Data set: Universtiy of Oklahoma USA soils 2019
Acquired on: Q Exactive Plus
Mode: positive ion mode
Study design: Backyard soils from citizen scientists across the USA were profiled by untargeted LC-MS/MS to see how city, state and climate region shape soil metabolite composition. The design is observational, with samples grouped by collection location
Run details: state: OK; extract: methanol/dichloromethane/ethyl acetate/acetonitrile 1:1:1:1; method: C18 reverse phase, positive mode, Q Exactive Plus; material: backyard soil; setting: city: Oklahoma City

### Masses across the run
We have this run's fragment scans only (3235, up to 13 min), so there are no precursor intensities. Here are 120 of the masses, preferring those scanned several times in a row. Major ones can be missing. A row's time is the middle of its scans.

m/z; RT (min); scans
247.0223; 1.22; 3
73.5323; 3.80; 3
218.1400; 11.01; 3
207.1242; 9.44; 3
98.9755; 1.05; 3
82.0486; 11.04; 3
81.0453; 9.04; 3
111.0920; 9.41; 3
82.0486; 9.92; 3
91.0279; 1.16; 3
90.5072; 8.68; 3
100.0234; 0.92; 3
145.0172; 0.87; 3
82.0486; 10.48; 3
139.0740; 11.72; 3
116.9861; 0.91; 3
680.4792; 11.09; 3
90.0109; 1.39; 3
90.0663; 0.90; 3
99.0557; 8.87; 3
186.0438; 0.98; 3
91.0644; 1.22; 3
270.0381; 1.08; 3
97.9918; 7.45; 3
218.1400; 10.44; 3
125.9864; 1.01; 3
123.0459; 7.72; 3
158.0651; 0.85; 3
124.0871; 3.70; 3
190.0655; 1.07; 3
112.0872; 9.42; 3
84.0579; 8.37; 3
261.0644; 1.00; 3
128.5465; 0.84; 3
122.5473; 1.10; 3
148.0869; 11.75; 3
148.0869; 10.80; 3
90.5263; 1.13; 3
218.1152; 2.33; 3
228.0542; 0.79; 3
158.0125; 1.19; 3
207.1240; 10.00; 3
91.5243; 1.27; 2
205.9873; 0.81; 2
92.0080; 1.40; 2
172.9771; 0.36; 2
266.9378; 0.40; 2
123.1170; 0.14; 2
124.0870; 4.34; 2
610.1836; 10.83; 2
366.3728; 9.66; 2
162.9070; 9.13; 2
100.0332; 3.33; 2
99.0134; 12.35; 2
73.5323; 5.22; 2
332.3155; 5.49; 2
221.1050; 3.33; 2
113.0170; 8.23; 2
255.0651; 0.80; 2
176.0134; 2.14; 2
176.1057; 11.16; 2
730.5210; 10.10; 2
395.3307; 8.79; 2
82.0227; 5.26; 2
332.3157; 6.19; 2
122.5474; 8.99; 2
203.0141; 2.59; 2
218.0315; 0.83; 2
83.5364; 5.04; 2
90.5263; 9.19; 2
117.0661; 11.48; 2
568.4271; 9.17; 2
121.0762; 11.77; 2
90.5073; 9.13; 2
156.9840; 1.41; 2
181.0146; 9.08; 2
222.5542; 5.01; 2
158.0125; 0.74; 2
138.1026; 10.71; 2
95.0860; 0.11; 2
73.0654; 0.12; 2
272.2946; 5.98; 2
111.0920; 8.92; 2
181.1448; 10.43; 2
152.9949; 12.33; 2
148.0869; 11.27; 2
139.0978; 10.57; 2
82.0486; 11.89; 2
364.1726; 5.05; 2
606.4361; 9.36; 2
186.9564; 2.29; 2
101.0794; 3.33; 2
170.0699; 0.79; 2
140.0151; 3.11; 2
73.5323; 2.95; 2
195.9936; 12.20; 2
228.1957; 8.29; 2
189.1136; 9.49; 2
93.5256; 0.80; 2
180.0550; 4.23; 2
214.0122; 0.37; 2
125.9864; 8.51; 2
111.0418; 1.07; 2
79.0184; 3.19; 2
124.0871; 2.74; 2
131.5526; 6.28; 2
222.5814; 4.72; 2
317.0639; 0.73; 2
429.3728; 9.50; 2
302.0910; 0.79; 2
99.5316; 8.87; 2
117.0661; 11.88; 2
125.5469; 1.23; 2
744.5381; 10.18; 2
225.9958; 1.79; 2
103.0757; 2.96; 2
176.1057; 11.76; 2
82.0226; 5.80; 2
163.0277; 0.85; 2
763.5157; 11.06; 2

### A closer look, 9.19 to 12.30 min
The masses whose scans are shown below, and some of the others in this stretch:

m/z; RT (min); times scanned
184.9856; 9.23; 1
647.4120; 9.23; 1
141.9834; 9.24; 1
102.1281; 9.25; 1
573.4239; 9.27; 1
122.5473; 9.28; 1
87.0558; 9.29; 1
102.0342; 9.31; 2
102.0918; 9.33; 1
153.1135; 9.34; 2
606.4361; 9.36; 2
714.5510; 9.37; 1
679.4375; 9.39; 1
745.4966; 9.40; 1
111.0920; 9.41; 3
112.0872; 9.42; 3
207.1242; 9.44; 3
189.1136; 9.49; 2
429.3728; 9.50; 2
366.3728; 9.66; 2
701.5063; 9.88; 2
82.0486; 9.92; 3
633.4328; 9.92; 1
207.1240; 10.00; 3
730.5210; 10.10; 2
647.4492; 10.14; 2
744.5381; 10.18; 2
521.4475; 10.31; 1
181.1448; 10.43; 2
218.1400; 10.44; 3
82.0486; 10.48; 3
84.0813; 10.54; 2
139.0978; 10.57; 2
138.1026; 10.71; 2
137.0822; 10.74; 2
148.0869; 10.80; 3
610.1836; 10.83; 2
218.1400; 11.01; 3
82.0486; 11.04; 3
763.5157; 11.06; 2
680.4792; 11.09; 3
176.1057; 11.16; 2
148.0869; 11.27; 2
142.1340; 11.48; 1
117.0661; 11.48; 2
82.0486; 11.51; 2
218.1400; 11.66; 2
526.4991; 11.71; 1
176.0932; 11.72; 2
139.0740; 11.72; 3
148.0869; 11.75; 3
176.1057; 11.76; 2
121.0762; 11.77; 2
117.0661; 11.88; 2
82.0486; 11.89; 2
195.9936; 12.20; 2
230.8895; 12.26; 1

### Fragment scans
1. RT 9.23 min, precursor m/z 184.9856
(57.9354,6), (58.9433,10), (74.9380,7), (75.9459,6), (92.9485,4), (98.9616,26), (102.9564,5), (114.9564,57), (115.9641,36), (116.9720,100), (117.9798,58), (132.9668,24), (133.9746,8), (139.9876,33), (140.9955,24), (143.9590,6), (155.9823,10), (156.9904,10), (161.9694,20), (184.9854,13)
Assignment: Reads as inorganic or metal-containing ion. Confidence 0.80.

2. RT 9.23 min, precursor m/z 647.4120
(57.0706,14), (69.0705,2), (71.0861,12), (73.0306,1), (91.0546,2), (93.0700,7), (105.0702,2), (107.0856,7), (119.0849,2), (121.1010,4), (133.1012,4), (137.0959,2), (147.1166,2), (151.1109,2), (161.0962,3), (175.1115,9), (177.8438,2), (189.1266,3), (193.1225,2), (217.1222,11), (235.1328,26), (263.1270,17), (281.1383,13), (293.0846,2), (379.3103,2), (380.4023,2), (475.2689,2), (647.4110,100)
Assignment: Best ion formula, uncertain: C35H60NaO9+. A better scan would help confirm this. Confidence 0.74.
Annotated peaks:
  57.0706: C4H9+
  69.0705: C5H9+
  71.0861: C5H11+
  91.0546: C7H7+
  93.0700: C7H9+
  105.0702: C8H9+
  107.0856: C8H11+
  119.0849: C9H11+
  121.1010: C9H13+
  133.1012: C10H13+
  137.0959: C9H13O+
  147.1166: C11H15+
  161.0962: C11H13O+
  175.1115: C12H15O+
  193.1225: C12H17O2+
  217.1222: C14H17O2+
  235.1328: C14H19O3+
  281.1383: C15H21O5+
  293.0846: C9H18NaO9+
  475.2689: C25H40NaO7+ loss of C10H20O2
  647.4110: C35H60NaO9+ precursor

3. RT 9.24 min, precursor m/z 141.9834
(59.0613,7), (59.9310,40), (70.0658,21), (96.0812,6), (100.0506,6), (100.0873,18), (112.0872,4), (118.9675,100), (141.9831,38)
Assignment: Unassigned.

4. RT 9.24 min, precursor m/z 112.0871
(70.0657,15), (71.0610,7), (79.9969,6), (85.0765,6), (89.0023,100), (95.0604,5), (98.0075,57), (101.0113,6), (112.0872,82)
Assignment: Ion C5H10N3+, likely [M+H]+ of C5H9N3; structure open. Much of the strong signal is not assigned to this ion.

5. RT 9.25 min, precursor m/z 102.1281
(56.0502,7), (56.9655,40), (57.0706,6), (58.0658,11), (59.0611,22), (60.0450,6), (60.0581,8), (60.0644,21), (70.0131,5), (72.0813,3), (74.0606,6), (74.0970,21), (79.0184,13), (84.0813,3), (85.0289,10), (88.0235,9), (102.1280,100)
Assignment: Best ion formula, uncertain: C6H16N+.

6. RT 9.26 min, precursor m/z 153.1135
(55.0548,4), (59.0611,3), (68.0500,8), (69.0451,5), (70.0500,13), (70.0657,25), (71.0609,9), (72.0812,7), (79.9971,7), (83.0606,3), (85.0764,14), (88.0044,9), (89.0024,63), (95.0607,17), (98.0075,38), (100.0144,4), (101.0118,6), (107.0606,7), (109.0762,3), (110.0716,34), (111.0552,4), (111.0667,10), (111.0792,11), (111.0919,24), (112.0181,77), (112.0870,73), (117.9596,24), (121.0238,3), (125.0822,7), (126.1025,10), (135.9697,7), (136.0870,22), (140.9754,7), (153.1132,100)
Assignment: Ion formula C7H13N4+; adduct and structure open. Confidence 0.97.
Annotated peaks:
  55.0548: C4H7+ loss of C3H6N4
  59.0611: C2H7N2+ loss of C5H6N2
  68.0500: C4H6N+ loss of C3H7N3
  69.0451: C3H5N2+ loss of C4H8N2
  70.0657: C4H8N+ loss of C3H5N3
  71.0609: C3H7N2+ loss of C4H6N2
  72.0812: C4H10N+ loss of C3H3N3
  83.0606: C4H7N2+ loss of C3H6N2
  85.0764: C4H9N2+ loss of C3H4N2
  95.0607: C5H7N2+ loss of C2H6N2
  107.0606: C6H7N2+ loss of CH6N2
  109.0762: C6H9N2+ loss of CH4N2
  110.0716: C5H8N3+ loss of C2H5N
  111.0667: C4H7N4+ loss of C3H6
  111.0919: C6H11N2+ loss of CH2N2
  112.0870: C5H10N3+ loss of C2H3N
  125.0822: C5H9N4+ loss of C2H4
  126.1025: C6H12N3+ loss of HCN
  136.0870: C7H10N3+ loss of NH3
  153.1132: C7H13N4+ precursor

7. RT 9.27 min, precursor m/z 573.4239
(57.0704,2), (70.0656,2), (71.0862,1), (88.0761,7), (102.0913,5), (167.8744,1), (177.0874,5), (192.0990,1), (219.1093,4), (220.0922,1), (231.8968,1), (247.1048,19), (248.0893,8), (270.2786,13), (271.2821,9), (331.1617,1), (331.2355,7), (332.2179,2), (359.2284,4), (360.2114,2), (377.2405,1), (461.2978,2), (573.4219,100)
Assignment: Best ion formula, uncertain: C32H58N2NaO5+. This ion alone may not settle the call. Confidence 0.74.
Annotated peaks:
  57.0704: C4H9+
  70.0656: C4H8N+
  71.0862: C5H11+
  88.0761: C4H10NO+
  102.0913: C5H12NO+
  177.0874: C6H13N2O4+
  192.0990: C9H15NNaO2+
  247.1048: C11H16N2NaO3+
  248.0893: C11H15NNaO4+
  270.2786: C17H36NO+
  331.1617: C16H24N2NaO4+
  331.2355: C18H32N2NaO2+
  377.2405: C19H34N2NaO4+ loss of C13H24O
  461.2978: C24H42N2NaO5+ loss of C8H16
  573.4219: C32H58N2NaO5+ precursor

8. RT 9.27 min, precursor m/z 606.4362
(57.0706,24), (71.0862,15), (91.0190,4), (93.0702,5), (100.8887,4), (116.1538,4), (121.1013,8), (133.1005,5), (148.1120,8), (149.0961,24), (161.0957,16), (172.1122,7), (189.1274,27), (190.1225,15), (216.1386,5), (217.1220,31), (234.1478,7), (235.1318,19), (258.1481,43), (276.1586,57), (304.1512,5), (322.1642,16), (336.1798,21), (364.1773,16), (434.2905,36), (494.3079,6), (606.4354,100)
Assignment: Ranked ion formulas (unconfirmed): C35H60NO7+, score 0.84. Under C35H60NO7+: assigned product ions: 434.2905 C25H40NO5+, 364.1773 C19H26NO6+, 336.1798 C18H26NO5+, 322.1642 C17H24NO5+, 276.1586 C16H22NO3+, 258.1481 C16H20NO2+, 217.1220 C14H17O2+, 216.1386 C14H18NO+, 190.1225 C12H16NO+, 189.1274 C13H17O+, 172.1122 C12H14N+, 161.0957 C11H13O+, 149.0961 C10H13O+, 148.1120 C10H14N+, 133.1005 C10H13+, 121.1013 C9H13+, 93.0702 C7H9+, 71.0862 C5H11+, 57.0706 C4H9+.

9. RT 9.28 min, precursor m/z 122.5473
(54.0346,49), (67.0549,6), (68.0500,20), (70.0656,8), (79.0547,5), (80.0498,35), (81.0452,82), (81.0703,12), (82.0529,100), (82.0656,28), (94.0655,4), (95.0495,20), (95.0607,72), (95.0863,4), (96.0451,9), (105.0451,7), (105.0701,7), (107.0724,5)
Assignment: No confident match or formula.

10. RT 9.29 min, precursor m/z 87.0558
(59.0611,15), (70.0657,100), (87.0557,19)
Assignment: Best ion formula, uncertain: C3H7N2O+. The call may need more than this one scan.

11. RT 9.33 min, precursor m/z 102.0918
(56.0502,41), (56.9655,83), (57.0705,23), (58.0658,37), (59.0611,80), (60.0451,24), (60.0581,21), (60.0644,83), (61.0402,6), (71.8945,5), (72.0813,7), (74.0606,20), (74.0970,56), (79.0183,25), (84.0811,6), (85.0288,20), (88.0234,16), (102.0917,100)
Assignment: Ion formula C5H12NO+; adduct and structure open.

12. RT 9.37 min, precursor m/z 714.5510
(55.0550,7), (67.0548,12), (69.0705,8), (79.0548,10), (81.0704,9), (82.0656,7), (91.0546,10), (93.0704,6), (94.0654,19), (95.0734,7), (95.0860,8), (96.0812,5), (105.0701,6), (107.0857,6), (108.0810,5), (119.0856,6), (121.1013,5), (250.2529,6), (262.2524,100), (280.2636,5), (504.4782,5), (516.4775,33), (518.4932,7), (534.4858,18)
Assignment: Tentatively the lipid HexCer 34:2;O3 (C40H75NO9, [M+H]+). Confidence 0.61.
Annotated peaks:
  55.0550: C4H7+
  67.0548: C5H7+
  69.0705: C5H9+
  79.0548: C6H7+
  81.0704: C6H9+
  82.0656: C5H8N+
  91.0546: C7H7+
  93.0704: C7H9+
  94.0654: C6H8N+
  95.0860: C7H11+
  96.0812: C6H10N+
  105.0701: C8H9+
  107.0857: C8H11+
  108.0810: C7H10N+
  119.0856: C9H11+
  121.1013: C9H13+
  250.2529: C17H32N+
  262.2524: C18H32N+
  280.2636: C18H34NO+
  504.4782: C33H62NO2+
  516.4775: C34H62NO2+ loss of C6H14O7
  518.4932: C34H64NO2+ loss of C6H12O7

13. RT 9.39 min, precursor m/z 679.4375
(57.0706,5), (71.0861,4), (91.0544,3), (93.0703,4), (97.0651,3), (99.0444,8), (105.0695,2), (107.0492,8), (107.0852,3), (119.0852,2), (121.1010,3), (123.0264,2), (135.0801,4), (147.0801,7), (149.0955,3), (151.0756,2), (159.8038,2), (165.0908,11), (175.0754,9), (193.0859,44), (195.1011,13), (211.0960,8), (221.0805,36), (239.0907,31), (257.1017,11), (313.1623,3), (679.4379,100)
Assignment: By mass alone: 121.1010 C9H13+, 107.0852 C8H11+, 99.0444 C5H7O2+, 97.0651 C6H9O+, 93.0703 C7H9+, 91.0544 C7H7+, 71.0861 C5H11+, 57.0706 C4H9+.

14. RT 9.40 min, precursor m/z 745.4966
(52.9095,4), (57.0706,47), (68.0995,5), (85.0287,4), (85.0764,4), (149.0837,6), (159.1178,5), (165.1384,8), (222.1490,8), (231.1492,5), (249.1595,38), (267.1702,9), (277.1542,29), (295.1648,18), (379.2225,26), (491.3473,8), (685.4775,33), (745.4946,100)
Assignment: Mass differences fit C2H4O2 to 685.4775. By mass alone: 165.1384 C10H17N2+, 159.1178 C12H15+, 85.0764 C4H9N2+, 85.0287 C4H5O2+, 57.0706 C4H9+.

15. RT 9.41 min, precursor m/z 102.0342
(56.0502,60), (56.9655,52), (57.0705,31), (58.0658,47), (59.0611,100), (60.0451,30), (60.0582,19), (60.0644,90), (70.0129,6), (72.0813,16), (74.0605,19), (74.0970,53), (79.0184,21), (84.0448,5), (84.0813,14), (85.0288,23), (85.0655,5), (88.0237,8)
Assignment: Unknown.

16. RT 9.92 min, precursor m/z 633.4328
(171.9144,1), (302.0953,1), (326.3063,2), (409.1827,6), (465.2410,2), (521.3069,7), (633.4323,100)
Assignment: Best ion formula, uncertain: C35H62NaO8+. Confidence 0.89.
Annotated peaks:
  409.1827: C19H30NaO8+
  521.3069: C27H46NaO8+ loss of C8H16
  633.4323: C35H62NaO8+ precursor

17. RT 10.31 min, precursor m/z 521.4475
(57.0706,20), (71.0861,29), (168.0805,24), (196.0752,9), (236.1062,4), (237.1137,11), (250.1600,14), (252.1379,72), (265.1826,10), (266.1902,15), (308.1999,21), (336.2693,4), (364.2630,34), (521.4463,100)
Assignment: Ranked ion formulas (unconfirmed): C35H57N2O+, score 0.28. By mass alone: 71.0861 C5H11+, 57.0706 C4H9+.

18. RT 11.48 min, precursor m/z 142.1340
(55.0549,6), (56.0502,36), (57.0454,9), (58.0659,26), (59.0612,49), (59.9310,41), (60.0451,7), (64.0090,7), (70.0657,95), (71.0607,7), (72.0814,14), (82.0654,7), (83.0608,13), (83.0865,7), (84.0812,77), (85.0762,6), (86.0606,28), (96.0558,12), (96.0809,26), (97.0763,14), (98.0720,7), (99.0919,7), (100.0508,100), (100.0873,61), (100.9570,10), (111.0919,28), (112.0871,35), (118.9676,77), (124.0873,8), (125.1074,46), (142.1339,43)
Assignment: Ion formula C7H16N3+; adduct and structure open. Confidence 0.96.
Annotated peaks:
  55.0549: C4H7+ loss of C3H9N3
  56.0502: C3H6N+ loss of C4H10N2
  57.0454: C2H5N2+ loss of C5H11N
  58.0659: C3H8N+ loss of C4H8N2
  59.0612: C2H7N2+ loss of C5H9N
  70.0657: C4H8N+ loss of C3H8N2
  71.0607: C3H7N2+ loss of C4H9N
  72.0814: C4H10N+ loss of C3H6N2
  82.0654: C5H8N+ loss of C2H8N2
  83.0608: C4H7N2+ loss of C3H9N
  83.0865: C6H11+ loss of CH5N3
  84.0812: C5H10N+ loss of C2H6N2
  85.0762: C4H9N2+ loss of C3H7N
  96.0809: C6H10N+ loss of CH6N2
  97.0763: C5H9N2+ loss of C2H7N
  98.0720: C4H8N3+ loss of C3H8
  99.0919: C5H11N2+ loss of C2H5N
  100.0873: C4H10N3+ loss of C3H6
  111.0919: C6H11N2+ loss of CH5N
  112.0871: C5H10N3+ loss of C2H6
  125.1074: C7H13N2+ loss of NH3
  142.1339: C7H16N3+ precursor

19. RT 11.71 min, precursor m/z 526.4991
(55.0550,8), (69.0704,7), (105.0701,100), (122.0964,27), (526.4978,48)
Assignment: Best ion formula, uncertain: C36H64NO+. Confidence 0.55.
Annotated peaks:
  55.0550: C4H7+
  69.0704: C5H9+
  105.0701: C8H9+
  122.0964: C8H12N+
  526.4978: C36H64NO+ precursor

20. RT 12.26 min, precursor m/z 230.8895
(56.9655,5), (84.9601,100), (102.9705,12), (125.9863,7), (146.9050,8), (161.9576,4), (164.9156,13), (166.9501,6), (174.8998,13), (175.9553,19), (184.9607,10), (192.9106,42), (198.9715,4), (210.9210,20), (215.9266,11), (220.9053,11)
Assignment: Reads as inorganic or metal-containing ion. Confidence 0.80.

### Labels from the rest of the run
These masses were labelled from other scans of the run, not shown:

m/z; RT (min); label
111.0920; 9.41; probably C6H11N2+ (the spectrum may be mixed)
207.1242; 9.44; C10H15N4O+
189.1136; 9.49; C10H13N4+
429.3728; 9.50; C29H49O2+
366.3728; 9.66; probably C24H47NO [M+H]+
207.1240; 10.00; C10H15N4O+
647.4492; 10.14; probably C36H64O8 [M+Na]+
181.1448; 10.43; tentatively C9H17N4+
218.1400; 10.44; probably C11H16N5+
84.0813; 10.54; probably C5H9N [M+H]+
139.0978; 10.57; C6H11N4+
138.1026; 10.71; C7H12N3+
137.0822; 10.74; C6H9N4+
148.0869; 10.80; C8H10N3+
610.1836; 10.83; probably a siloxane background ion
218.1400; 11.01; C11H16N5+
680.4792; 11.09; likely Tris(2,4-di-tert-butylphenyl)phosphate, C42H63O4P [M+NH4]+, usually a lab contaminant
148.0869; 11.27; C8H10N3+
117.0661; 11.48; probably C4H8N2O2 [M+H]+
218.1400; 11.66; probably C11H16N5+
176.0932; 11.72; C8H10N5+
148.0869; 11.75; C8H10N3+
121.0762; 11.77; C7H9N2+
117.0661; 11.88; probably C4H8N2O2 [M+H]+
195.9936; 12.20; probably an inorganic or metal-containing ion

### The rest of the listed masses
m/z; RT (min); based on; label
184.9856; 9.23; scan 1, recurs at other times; probably an inorganic or metal-containing ion (perhaps background, or a peak's tail)
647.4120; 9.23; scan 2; tentatively C35H60NaO9+
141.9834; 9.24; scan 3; unknown
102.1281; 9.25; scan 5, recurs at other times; tentatively C6H16N+ (perhaps background, or a peak's tail)
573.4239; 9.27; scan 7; tentatively C32H58N2NaO5+
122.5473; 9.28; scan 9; unknown
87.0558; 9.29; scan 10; tentatively C3H7N2O+
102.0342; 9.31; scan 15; unknown
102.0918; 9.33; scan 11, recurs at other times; probably C5H12NO+ (perhaps background, or a peak's tail)
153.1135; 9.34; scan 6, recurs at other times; C7H13N4+ (perhaps background, or a peak's tail)
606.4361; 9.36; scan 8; unknown
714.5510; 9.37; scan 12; tentatively HexCer 34:2;O3, C40H75NO9 [M+H]+
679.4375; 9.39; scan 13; unknown
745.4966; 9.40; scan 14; unknown
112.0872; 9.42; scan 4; probably C5H9N3 [M+H]+ (the spectrum may be mixed)
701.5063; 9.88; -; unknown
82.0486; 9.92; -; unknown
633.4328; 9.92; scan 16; tentatively C35H62NaO8+
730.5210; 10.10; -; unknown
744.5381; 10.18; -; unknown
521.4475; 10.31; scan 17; unknown
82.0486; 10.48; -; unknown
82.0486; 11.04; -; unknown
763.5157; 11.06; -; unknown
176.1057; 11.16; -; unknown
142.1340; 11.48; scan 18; C7H16N3+
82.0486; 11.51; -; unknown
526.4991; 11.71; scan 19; tentatively C36H64NO+
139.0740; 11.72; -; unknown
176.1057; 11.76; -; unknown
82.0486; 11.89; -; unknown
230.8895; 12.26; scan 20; probably an inorganic or metal-containing ion